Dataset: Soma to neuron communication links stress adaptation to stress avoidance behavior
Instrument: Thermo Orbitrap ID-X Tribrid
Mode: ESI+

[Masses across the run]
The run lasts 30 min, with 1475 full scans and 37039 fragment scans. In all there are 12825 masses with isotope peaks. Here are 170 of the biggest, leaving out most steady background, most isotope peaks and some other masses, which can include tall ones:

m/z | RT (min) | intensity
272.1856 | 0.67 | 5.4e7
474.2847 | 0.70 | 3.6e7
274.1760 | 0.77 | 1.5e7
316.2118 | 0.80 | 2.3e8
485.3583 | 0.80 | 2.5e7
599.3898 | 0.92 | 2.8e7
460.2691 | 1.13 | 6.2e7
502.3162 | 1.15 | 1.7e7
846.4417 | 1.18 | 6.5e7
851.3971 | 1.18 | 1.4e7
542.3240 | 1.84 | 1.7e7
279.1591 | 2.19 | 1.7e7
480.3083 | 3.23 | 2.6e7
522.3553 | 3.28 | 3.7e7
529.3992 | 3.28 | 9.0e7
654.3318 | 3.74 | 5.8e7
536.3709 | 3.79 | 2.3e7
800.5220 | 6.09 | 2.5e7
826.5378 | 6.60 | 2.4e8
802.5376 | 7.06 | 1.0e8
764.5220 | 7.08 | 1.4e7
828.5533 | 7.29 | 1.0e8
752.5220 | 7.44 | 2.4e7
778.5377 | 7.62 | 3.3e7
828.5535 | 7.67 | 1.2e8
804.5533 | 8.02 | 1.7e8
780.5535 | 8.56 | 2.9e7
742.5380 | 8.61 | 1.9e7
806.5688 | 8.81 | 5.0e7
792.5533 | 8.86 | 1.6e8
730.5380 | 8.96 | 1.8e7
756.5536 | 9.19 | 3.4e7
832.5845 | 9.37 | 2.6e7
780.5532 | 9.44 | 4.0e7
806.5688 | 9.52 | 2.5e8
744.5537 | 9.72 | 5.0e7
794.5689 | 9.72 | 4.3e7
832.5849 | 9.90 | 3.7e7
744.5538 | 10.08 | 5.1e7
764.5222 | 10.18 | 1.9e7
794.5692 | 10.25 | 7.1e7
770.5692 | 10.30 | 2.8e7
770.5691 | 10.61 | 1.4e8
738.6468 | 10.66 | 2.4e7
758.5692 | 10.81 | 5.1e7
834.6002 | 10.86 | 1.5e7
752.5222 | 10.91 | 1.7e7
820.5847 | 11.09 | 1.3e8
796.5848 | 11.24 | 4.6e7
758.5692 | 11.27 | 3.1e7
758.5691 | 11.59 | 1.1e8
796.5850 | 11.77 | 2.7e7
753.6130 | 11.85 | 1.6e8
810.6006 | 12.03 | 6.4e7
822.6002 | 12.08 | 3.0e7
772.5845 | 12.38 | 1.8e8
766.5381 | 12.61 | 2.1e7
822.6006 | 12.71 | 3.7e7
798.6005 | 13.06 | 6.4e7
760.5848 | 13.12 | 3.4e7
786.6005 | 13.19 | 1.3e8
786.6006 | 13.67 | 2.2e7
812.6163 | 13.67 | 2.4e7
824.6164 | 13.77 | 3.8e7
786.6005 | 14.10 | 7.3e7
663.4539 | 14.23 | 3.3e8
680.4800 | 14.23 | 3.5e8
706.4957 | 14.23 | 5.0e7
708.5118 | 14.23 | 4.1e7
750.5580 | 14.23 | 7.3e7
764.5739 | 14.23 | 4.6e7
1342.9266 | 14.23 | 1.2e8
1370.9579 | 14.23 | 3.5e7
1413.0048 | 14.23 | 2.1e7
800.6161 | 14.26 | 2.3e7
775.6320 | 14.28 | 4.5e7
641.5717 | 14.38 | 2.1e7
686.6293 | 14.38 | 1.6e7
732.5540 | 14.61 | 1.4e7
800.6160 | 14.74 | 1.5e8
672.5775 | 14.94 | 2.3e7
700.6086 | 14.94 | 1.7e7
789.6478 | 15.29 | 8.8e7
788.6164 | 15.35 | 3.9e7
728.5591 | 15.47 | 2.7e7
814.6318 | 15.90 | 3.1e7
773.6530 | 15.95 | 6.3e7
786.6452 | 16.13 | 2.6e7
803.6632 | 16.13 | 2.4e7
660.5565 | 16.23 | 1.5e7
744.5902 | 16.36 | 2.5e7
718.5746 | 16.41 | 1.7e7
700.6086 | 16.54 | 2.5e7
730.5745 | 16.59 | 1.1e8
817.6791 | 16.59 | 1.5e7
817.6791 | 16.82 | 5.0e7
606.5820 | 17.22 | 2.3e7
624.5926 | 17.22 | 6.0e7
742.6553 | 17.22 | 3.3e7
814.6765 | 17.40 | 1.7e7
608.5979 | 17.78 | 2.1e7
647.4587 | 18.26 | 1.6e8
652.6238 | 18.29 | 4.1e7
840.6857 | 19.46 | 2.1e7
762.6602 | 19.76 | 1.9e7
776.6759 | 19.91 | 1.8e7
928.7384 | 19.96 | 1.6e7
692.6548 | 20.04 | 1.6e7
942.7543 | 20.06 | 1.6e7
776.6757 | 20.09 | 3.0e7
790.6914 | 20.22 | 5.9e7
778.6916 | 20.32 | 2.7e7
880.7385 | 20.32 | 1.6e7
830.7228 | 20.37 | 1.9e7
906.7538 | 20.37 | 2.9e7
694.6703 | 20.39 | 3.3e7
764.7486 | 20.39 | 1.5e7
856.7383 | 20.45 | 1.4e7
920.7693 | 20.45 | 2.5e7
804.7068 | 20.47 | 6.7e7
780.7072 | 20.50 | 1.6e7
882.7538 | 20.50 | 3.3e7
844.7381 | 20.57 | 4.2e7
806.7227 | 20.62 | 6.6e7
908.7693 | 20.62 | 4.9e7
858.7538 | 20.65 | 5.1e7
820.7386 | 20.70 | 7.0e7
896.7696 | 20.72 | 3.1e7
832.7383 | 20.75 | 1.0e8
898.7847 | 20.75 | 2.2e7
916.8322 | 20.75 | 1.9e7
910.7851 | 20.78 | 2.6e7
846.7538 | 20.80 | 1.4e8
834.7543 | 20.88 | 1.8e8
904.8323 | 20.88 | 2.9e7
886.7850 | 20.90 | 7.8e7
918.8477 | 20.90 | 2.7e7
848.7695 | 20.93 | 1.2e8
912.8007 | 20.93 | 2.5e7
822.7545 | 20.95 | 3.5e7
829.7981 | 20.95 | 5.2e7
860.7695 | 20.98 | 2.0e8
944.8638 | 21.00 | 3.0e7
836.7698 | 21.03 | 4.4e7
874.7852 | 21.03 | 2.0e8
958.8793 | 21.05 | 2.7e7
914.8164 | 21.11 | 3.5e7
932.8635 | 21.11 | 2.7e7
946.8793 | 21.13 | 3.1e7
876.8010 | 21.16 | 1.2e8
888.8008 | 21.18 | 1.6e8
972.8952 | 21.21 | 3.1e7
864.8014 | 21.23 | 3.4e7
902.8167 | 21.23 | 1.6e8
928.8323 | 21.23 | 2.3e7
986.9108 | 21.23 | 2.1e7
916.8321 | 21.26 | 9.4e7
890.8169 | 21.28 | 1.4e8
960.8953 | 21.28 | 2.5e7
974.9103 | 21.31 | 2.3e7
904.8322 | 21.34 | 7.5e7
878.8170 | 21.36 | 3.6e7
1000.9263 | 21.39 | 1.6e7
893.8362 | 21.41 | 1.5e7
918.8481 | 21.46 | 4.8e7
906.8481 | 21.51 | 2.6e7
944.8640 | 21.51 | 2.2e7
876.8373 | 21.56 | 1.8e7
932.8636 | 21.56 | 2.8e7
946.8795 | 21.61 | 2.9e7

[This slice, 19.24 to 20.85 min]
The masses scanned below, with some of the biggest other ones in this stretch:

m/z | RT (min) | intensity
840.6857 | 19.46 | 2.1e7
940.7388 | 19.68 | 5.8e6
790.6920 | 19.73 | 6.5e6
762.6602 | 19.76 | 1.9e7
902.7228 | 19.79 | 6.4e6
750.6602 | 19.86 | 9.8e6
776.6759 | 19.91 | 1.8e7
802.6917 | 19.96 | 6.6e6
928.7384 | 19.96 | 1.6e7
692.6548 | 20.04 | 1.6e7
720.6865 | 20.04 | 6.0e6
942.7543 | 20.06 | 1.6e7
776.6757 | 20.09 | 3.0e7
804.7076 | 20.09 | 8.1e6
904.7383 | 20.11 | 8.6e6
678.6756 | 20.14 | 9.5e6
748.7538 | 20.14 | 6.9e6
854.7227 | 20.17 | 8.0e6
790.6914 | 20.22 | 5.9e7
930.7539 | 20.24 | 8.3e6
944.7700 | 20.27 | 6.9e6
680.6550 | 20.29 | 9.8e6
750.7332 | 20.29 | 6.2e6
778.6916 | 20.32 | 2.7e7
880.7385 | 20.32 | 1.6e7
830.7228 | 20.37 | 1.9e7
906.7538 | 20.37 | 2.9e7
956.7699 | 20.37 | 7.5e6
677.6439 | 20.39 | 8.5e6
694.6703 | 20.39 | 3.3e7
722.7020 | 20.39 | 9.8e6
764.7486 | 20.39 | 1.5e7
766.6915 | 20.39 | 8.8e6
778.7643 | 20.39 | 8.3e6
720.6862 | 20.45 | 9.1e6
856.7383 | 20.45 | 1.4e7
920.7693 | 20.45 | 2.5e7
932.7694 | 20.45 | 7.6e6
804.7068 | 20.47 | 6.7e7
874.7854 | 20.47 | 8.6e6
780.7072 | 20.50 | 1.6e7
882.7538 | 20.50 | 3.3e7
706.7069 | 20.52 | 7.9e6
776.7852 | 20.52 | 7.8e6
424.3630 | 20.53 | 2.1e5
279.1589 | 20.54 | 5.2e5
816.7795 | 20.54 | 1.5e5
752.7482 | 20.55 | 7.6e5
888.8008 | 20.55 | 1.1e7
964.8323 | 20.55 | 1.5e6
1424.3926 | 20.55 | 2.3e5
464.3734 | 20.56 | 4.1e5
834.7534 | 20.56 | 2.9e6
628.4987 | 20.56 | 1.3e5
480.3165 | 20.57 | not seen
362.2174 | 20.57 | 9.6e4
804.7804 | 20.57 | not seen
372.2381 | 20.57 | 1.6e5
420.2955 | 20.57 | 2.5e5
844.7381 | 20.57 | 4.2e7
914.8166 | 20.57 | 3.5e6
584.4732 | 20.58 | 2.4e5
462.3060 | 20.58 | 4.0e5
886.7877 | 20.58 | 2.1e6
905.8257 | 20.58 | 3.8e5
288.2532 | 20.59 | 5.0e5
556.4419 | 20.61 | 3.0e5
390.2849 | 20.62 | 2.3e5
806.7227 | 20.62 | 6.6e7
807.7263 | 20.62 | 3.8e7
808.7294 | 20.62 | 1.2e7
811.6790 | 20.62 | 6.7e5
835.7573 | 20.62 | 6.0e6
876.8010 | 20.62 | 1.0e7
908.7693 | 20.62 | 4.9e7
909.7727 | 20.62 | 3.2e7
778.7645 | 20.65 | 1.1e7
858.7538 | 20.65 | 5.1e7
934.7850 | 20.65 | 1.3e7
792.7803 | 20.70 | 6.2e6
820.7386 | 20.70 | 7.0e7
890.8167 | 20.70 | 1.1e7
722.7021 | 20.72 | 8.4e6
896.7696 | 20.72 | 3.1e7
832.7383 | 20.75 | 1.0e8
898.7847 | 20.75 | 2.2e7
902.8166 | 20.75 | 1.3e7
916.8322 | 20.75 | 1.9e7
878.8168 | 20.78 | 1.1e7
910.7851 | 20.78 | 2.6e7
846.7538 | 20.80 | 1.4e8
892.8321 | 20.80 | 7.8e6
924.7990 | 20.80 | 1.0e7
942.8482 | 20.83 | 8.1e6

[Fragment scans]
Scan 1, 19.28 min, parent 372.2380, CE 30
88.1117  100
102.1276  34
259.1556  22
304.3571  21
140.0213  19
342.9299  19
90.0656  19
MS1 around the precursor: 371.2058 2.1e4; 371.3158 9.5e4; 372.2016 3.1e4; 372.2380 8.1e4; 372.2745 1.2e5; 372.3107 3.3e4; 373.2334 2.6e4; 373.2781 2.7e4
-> Small ions: 102.1276 C6H16N+, 88.1117 C5H14N+. Formula: undetermined. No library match. The spectrum may be mixed.

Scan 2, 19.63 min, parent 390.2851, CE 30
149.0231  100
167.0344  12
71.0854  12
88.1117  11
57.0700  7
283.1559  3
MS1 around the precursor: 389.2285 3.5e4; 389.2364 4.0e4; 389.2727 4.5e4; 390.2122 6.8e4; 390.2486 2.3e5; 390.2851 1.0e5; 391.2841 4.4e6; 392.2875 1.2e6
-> Tentative composition C20H40NO6+. This ion alone may not settle the call. The spectrum may be mixed.
Fragment ions: m/z 167.0344 C8H7O4+; m/z 149.0231 C8H5O3+; m/z 88.1117 C5H14N+; m/z 71.0854 C5H11+; m/z 57.0700 C4H9+

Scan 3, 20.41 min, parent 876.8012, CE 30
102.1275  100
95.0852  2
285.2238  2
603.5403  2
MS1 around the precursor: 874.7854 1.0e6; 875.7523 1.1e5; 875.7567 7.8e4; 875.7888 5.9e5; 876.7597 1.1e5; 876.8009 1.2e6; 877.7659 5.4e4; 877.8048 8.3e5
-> Composition C55H106NO6+; not identified further. Class: Glycerolipids.

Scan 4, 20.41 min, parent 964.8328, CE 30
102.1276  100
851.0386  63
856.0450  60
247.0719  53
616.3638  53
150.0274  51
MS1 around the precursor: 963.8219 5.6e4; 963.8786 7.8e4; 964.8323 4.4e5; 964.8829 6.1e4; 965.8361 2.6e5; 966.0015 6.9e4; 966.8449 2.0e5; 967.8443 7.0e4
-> Tentative composition C62H110NO6+. This scan alone may not settle the call. Much of the strong signal is not assigned to this ion.

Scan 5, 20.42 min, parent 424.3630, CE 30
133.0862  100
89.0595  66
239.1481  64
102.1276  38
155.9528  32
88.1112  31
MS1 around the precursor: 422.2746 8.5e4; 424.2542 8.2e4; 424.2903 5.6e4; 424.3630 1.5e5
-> Composition C22H50NO6+; not identified further. Class: Organooxygen compounds.
Fragment ions: m/z 239.1481 C10H23O6+

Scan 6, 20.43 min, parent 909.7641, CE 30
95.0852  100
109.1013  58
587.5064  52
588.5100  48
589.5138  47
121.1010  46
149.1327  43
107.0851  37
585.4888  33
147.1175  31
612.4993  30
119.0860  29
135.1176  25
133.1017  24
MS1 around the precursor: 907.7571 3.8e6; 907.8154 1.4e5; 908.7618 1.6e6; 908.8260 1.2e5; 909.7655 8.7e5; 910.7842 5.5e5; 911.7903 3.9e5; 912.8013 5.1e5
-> Tentative composition C57H101N2O6+. This ion alone may not settle the call.
Fragment ions: m/z 612.4993 C39H66NO4+; m/z 589.5138 C33H69N2O6+; m/z 588.5100 C38H68O4+•; m/z 587.5064 C41H65NO+•; m/z 149.1327 C11H17+; m/z 147.1175 C11H15+; m/z 133.1017 C10H13+; m/z 121.1010 C9H13+; m/z 119.0860 C9H11+; m/z 109.1013 C8H13+; m/z 107.0851 C8H11+; m/z 95.0852 C7H11+

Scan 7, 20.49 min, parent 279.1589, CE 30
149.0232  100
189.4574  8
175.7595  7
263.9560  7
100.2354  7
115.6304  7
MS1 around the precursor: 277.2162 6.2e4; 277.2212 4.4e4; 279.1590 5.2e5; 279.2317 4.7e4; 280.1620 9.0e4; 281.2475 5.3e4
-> Likely formula C16H22O4 ([M+H]+, ion C16H23O4+). Class: Benzene and substituted derivatives. This scan alone may not settle the call.
Fragment ions: m/z 149.0232 C8H5O3+
Ranked candidates for C16H22O4 [M+H]+: Dibutyl phthalate, CCCCOC(=O)c1ccccc1C(=O)OCCCC: 29%; Diisobutyl phthalate, CC(C)COC(=O)c1ccccc1C(=O)OCC(C)C: 16%; Octyl hydrogen phthalate, CCCCCCCCOC(=O)c1ccccc1C(=O)O: 4%; none of these: 51%

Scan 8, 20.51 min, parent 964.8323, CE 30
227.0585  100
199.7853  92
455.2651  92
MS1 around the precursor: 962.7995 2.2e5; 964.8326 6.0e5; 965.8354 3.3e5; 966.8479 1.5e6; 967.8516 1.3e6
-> Tentative composition C62H110NO6+. This scan alone may not settle the call.

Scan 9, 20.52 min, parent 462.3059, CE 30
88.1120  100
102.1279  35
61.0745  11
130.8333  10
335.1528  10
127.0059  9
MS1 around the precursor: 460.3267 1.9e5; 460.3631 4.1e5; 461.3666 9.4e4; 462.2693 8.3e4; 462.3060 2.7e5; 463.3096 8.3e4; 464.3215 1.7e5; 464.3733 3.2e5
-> Small ions: 102.1279 C6H16N+, 88.1120 C5H14N+. Tentative formulas, best first: C23H44NO8+, score 0.61. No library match.

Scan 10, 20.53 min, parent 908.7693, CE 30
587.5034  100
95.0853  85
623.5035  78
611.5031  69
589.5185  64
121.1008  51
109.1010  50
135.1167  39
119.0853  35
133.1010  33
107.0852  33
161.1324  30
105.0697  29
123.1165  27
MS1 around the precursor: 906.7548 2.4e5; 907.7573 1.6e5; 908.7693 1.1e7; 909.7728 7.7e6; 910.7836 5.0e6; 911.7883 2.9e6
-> [M+NH4]+ of TG 55:7, C58H98O6 (rule-based lipid annotation).
Fragment ions: m/z 623.5035 C41H67O4+; m/z 611.5031 C40H67O4+; m/z 589.5185 C38H69O4+; m/z 587.5034 C38H67O4+; m/z 161.1324 C12H17+; m/z 135.1167 C10H15+; m/z 133.1010 C10H13+; m/z 123.1165 C9H15+; m/z 121.1008 C9H13+; m/z 119.0853 C9H11+; m/z 109.1010 C8H13+; m/z 107.0852 C8H11+; m/z 105.0697 C8H9+; m/z 95.0853 C7H11+

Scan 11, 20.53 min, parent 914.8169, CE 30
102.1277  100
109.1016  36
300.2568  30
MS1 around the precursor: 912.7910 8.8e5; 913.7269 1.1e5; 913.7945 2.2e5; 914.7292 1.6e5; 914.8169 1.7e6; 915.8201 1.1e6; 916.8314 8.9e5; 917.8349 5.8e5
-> Composition C58H108NO6+; not identified further.
Fragment ions: m/z 109.1016 C8H13+

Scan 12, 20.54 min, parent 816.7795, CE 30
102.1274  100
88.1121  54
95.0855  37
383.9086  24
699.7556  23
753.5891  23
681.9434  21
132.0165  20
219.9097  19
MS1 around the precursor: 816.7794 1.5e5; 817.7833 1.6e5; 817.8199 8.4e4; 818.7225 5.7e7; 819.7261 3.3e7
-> Small ions: 102.1274 C6H16N+, 95.0855 C7H11+, 88.1121 C5H14N+. Formula: undetermined. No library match.

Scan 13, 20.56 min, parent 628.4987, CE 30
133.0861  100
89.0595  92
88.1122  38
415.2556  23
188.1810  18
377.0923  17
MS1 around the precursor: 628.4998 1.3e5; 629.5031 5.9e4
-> Tentative composition C32H70NO10+.
Fragment ions: m/z 133.0861 C6H13O3+; m/z 89.0595 C4H9O2+

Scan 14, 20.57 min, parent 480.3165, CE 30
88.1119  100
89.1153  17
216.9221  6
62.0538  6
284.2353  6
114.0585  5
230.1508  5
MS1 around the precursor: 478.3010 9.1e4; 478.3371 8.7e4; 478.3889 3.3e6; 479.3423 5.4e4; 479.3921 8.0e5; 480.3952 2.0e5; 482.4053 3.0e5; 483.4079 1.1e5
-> Small ions: 88.1119 C5H14N+. Tentative formulas, best first: C23H46NO9+, score 0.13. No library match.

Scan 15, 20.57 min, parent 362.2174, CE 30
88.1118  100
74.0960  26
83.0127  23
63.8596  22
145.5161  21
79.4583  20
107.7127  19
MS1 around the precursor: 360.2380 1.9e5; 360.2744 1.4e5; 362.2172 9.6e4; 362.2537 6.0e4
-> Tentative composition C17H32NO7+.
Fragment ions: m/z 88.1118 C5H14N+; m/z 83.0127 C4H3O2+; m/z 74.0960 C4H12N+

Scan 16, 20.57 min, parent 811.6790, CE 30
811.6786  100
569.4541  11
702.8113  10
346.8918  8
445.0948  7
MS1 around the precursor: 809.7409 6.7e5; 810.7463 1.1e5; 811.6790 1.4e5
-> Tentative composition C50H92NaO6+. This scan alone may not settle the call.

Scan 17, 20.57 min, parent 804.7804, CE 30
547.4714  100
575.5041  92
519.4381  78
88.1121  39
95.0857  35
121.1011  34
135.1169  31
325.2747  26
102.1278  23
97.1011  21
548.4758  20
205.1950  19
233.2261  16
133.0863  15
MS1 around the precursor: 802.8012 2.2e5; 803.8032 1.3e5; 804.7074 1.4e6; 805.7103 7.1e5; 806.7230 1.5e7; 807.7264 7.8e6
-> Small ions: 135.1169 C10H15+, 121.1011 C9H13+, 102.1278 C6H16N+, 97.1011 C7H13+, 95.0857 C7H11+, 88.1121 C5H14N+. Formula: undetermined. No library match.

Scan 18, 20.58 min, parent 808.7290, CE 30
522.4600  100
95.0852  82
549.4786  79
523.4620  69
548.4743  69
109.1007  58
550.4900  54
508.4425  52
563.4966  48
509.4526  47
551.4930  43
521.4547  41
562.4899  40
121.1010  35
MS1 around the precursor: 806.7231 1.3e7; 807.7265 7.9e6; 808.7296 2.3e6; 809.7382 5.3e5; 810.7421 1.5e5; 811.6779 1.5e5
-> Tentative composition C50H96NO6+. The selected precursor is its M+2 isotope peak.

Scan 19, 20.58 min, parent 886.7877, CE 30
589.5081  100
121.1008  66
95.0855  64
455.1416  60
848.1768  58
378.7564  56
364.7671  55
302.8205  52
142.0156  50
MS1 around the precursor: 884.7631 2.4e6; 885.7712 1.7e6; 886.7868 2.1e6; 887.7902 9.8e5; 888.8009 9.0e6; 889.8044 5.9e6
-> Tentative composition C56H104NO6+. This scan alone may not settle the call.

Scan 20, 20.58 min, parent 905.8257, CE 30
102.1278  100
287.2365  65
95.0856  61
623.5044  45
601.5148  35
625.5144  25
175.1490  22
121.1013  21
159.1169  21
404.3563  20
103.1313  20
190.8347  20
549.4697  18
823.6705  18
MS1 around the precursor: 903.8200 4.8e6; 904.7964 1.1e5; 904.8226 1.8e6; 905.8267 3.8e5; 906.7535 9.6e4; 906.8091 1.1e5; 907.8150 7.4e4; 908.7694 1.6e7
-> Tentative composition C56H109N2O6+. This ion alone may not settle the call.
Fragment ions: m/z 625.5144 C36H69N2O6+; m/z 601.5148 C34H69N2O6+; m/z 287.2365 C20H31O+; m/z 159.1169 C12H15+; m/z 121.1013 C9H13+; m/z 102.1278 C6H16N+; m/z 95.0856 C7H11+

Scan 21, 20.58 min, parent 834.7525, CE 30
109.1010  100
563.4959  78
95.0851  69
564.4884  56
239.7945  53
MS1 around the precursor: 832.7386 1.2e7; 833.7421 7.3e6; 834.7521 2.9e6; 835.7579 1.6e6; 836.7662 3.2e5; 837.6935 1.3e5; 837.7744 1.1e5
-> Tentative composition C52H100NO6+. This scan alone may not settle the call.

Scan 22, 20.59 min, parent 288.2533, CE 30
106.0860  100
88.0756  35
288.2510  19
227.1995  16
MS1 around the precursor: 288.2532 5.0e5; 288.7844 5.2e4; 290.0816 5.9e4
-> Lauryl diethanolamide, CCCCCCCCCCCC(=O)N(CCO)CCO or a close isomer (C16H33NO3, [M+H]+). Class: Fatty Acyls.
Fragment ions: m/z 288.2510 C16H34NO3+ (precursor); m/z 227.1995 C14H27O2+; m/z 106.0860 C4H12NO2+; m/z 88.0756 C4H10NO+
Ranked candidates for C16H33NO3 [M+H]+: Lauryl diethanolamide, CCCCCCCCCCCC(=O)N(CCO)CCO: 16%; none of these: 84%

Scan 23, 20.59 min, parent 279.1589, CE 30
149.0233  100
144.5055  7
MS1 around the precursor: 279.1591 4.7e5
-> Composition C16H23O4+; not identified further. Class: Benzene and substituted derivatives. This scan alone may not settle the call.
Fragment ions: m/z 149.0233 C8H5O3+
Ranked candidates for C16H22O4 [M+H]+: Dibutyl phthalate, CCCCOC(=O)c1ccccc1C(=O)OCCCC: 23%; Diisobutyl phthalate, CC(C)COC(=O)c1ccccc1C(=O)OCC(C)C: 5%; Octyl hydrogen phthalate, CCCCCCCCOC(=O)c1ccccc1C(=O)O: 4%; none of these: 68%

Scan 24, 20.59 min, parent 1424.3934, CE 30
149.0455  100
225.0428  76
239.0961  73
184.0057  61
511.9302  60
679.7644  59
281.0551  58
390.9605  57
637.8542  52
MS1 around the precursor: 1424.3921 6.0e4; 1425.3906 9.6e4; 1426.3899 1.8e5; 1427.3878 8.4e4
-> Likely siloxane background ion. This scan alone may not settle the call.

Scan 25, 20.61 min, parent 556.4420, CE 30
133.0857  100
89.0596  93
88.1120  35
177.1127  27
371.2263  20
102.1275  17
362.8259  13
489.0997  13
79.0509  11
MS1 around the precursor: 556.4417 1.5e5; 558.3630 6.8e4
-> Composition C28H62NO9+; not identified further. Class: Organooxygen compounds.
Fragment ions: m/z 371.2263 C16H35O9+; m/z 177.1127 C8H17O4+; m/z 133.0857 C6H13O3+; m/z 89.0596 C4H9O2+

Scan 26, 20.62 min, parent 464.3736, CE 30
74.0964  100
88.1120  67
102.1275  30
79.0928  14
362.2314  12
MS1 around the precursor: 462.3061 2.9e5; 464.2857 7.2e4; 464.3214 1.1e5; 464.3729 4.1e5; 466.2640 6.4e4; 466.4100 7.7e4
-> Composition C28H50NO4+; not identified further.
Fragment ions: m/z 102.1275 C6H16N+; m/z 88.1120 C5H14N+; m/z 74.0964 C4H12N+

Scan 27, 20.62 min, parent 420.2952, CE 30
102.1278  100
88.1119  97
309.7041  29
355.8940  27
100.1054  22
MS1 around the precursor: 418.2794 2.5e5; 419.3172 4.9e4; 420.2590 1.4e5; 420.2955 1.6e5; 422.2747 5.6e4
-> Tentative composition C21H42NO7+. This ion alone may not settle the call.
Fragment ions: m/z 102.1278 C6H16N+; m/z 88.1119 C5H14N+

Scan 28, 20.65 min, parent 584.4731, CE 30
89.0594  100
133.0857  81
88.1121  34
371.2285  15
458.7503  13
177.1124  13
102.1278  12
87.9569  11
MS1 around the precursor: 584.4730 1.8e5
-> Composition C30H66NO9+; not identified further. Class: Organooxygen compounds.
Fragment ions: m/z 177.1124 C8H17O4+; m/z 133.0857 C6H13O3+; m/z 89.0594 C4H9O2+

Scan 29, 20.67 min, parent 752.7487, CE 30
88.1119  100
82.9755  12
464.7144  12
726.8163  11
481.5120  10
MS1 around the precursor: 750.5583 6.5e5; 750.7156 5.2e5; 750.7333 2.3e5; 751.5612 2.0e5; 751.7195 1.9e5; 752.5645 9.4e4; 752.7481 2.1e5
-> Tentative composition C48H98NO4+. This scan alone may not settle the call.

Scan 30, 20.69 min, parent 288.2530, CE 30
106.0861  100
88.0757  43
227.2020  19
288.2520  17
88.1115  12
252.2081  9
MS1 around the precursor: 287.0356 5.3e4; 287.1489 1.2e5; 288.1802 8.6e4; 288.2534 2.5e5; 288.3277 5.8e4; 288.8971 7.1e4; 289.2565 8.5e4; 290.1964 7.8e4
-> Lauryl diethanolamide, CCCCCCCCCCCC(=O)N(CCO)CCO or a close isomer (C16H33NO3, [M+H]+). Class: Fatty Acyls.
Fragment ions: m/z 288.2520 C16H34NO3+ (precursor); m/z 106.0861 C4H12NO2+; m/z 88.1115 C5H14N+; m/z 88.0757 C4H10NO+
Ranked candidates for C16H33NO3 [M+H]+: Lauryl diethanolamide, CCCCCCCCCCCC(=O)N(CCO)CCO: 16%; none of these: 84%

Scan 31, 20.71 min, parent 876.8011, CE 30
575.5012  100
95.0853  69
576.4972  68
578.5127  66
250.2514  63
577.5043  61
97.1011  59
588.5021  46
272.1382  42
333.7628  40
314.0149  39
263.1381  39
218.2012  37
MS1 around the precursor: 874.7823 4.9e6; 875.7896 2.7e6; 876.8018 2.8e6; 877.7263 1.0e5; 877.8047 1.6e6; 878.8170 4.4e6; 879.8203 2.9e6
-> Composition C55H106NO6+; not identified further.
Fragment ions: m/z 578.5127 C36H68NO4+; m/z 577.5043 C36H67NO4+•; m/z 576.4972 C36H66NO4+; m/z 575.5012 C37H67O4+; m/z 97.1011 C7H13+; m/z 95.0853 C7H11+

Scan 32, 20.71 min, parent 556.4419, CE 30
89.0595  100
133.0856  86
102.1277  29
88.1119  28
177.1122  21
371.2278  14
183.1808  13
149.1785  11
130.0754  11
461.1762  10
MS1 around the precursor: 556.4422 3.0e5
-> Composition C28H62NO9+; not identified further. Class: Organooxygen compounds.
Fragment ions: m/z 371.2278 C16H35O9+; m/z 177.1122 C8H17O4+; m/z 133.0856 C6H13O3+; m/z 89.0595 C4H9O2+

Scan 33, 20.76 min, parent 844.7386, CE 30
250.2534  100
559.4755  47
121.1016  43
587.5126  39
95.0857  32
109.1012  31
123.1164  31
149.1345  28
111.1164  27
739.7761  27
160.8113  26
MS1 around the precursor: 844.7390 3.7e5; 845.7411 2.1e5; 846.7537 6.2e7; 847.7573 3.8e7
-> Tentative composition C53H98NO6+. Class: Glycerolipids.
Fragment ions: m/z 250.2534 C17H32N+; m/z 123.1164 C9H15+; m/z 121.1016 C9H13+; m/z 111.1164 C8H15+; m/z 109.1012 C8H13+; m/z 95.0857 C7H11+

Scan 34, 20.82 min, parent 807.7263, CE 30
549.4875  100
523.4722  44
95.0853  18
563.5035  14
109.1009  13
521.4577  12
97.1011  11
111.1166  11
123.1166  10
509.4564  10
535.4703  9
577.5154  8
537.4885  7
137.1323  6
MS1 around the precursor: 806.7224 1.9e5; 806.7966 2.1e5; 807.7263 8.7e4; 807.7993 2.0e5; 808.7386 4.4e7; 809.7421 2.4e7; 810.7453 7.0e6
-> Tentative composition C50H96NO6+. The spectrum may be mixed.

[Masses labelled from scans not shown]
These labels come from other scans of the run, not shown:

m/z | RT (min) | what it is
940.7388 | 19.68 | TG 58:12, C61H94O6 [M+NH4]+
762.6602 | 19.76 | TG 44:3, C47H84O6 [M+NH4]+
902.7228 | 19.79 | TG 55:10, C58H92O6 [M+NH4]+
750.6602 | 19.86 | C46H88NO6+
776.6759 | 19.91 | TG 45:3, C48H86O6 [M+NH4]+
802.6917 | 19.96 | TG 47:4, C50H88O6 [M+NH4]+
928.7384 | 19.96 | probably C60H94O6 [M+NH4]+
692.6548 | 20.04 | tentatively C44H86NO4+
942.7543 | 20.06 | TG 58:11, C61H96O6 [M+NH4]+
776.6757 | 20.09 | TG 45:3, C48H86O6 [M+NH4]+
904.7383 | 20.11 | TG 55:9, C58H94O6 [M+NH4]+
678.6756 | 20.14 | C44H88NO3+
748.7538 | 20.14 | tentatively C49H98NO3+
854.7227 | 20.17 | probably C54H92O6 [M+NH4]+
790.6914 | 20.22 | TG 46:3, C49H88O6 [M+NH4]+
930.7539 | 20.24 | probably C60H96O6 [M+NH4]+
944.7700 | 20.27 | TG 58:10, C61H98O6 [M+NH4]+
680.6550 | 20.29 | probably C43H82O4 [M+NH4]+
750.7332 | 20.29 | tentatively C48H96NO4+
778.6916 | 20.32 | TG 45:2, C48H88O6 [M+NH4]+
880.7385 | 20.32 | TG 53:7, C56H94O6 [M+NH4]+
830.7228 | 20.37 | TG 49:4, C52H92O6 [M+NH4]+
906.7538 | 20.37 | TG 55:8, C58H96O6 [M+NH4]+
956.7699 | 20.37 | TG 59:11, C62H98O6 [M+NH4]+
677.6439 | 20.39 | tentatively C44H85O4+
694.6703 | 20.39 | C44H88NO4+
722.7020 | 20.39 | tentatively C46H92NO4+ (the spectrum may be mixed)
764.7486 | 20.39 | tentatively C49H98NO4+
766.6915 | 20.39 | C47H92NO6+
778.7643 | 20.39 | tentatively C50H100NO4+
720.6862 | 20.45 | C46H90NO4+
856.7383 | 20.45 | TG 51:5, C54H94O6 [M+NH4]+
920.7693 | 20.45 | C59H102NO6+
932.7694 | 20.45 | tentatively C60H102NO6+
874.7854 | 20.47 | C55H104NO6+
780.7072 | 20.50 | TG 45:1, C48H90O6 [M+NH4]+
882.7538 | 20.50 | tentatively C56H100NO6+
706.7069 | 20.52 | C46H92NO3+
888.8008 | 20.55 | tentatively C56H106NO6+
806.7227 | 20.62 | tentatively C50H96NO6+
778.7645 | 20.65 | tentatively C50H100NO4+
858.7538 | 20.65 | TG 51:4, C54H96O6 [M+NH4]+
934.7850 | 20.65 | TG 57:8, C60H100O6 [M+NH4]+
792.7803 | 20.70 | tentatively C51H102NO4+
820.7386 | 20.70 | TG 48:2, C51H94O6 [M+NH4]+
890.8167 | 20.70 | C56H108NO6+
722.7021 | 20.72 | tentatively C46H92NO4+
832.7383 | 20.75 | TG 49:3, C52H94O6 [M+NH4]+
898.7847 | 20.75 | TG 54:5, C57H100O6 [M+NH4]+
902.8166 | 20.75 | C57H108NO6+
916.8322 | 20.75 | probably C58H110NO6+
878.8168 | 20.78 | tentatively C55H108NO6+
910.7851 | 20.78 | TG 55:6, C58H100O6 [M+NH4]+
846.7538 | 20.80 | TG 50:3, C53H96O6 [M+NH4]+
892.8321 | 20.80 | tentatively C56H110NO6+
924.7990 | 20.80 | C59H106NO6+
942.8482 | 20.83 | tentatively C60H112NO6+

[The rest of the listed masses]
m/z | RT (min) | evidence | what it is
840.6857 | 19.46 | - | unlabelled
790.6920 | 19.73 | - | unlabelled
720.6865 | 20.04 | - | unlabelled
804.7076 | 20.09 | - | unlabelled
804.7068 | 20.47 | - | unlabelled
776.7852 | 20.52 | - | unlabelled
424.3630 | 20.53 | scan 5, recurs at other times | C22H50NO6+ (perhaps background, or a peak's tail)
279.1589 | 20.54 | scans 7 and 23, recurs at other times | probably C16H22O4 [M+H]+ (perhaps background, or a peak's tail)
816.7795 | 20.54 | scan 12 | unlabelled
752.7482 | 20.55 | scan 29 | tentatively C48H98NO4+
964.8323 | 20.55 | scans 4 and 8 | tentatively C62H110NO6+ (the spectrum may be mixed)
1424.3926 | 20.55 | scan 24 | probably a siloxane background ion
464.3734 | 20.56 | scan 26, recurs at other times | C28H50NO4+ (perhaps background, or a peak's tail)
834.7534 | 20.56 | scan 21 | tentatively C52H100NO6+
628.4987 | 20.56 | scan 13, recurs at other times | tentatively C32H70NO10+ (perhaps background, or a peak's tail)
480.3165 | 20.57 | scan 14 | unlabelled
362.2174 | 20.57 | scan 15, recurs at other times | tentatively C17H32NO7+ (perhaps background, or a peak's tail)
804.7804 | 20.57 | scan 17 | unlabelled
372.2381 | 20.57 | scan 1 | unlabelled
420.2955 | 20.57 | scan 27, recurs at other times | tentatively C21H42NO7+ (perhaps background, or a peak's tail)
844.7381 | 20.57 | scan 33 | tentatively C53H98NO6+
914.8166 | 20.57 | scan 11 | C58H108NO6+
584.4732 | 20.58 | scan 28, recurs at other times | C30H66NO9+ (perhaps background, or a peak's tail)
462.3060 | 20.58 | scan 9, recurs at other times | unlabelled (perhaps background, or a peak's tail)
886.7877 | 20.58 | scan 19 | tentatively C56H104NO6+
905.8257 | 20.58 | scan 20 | tentatively C56H109N2O6+
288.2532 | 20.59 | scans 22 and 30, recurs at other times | Lauryl diethanolamide or an isomer, C16H33NO3 [M+H]+, usually a lab contaminant (perhaps background, or a peak's tail)
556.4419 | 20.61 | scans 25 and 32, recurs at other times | C28H62NO9+ (perhaps background, or a peak's tail)
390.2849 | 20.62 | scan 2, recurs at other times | tentatively C20H40NO6+ (the spectrum may be mixed) (perhaps background, or a peak's tail)
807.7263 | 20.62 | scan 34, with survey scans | probably an isotope peak of 806.7227
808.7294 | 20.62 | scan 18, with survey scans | probably an isotope peak of 806.7227
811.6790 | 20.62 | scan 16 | tentatively C50H92NaO6+
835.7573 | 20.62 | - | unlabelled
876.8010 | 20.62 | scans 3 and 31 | C55H106NO6+
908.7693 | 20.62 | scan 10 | TG 55:7, C58H98O6 [M+NH4]+
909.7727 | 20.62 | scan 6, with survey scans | probably an isotope peak of 908.7693, and not the ion that its scan alone suggests
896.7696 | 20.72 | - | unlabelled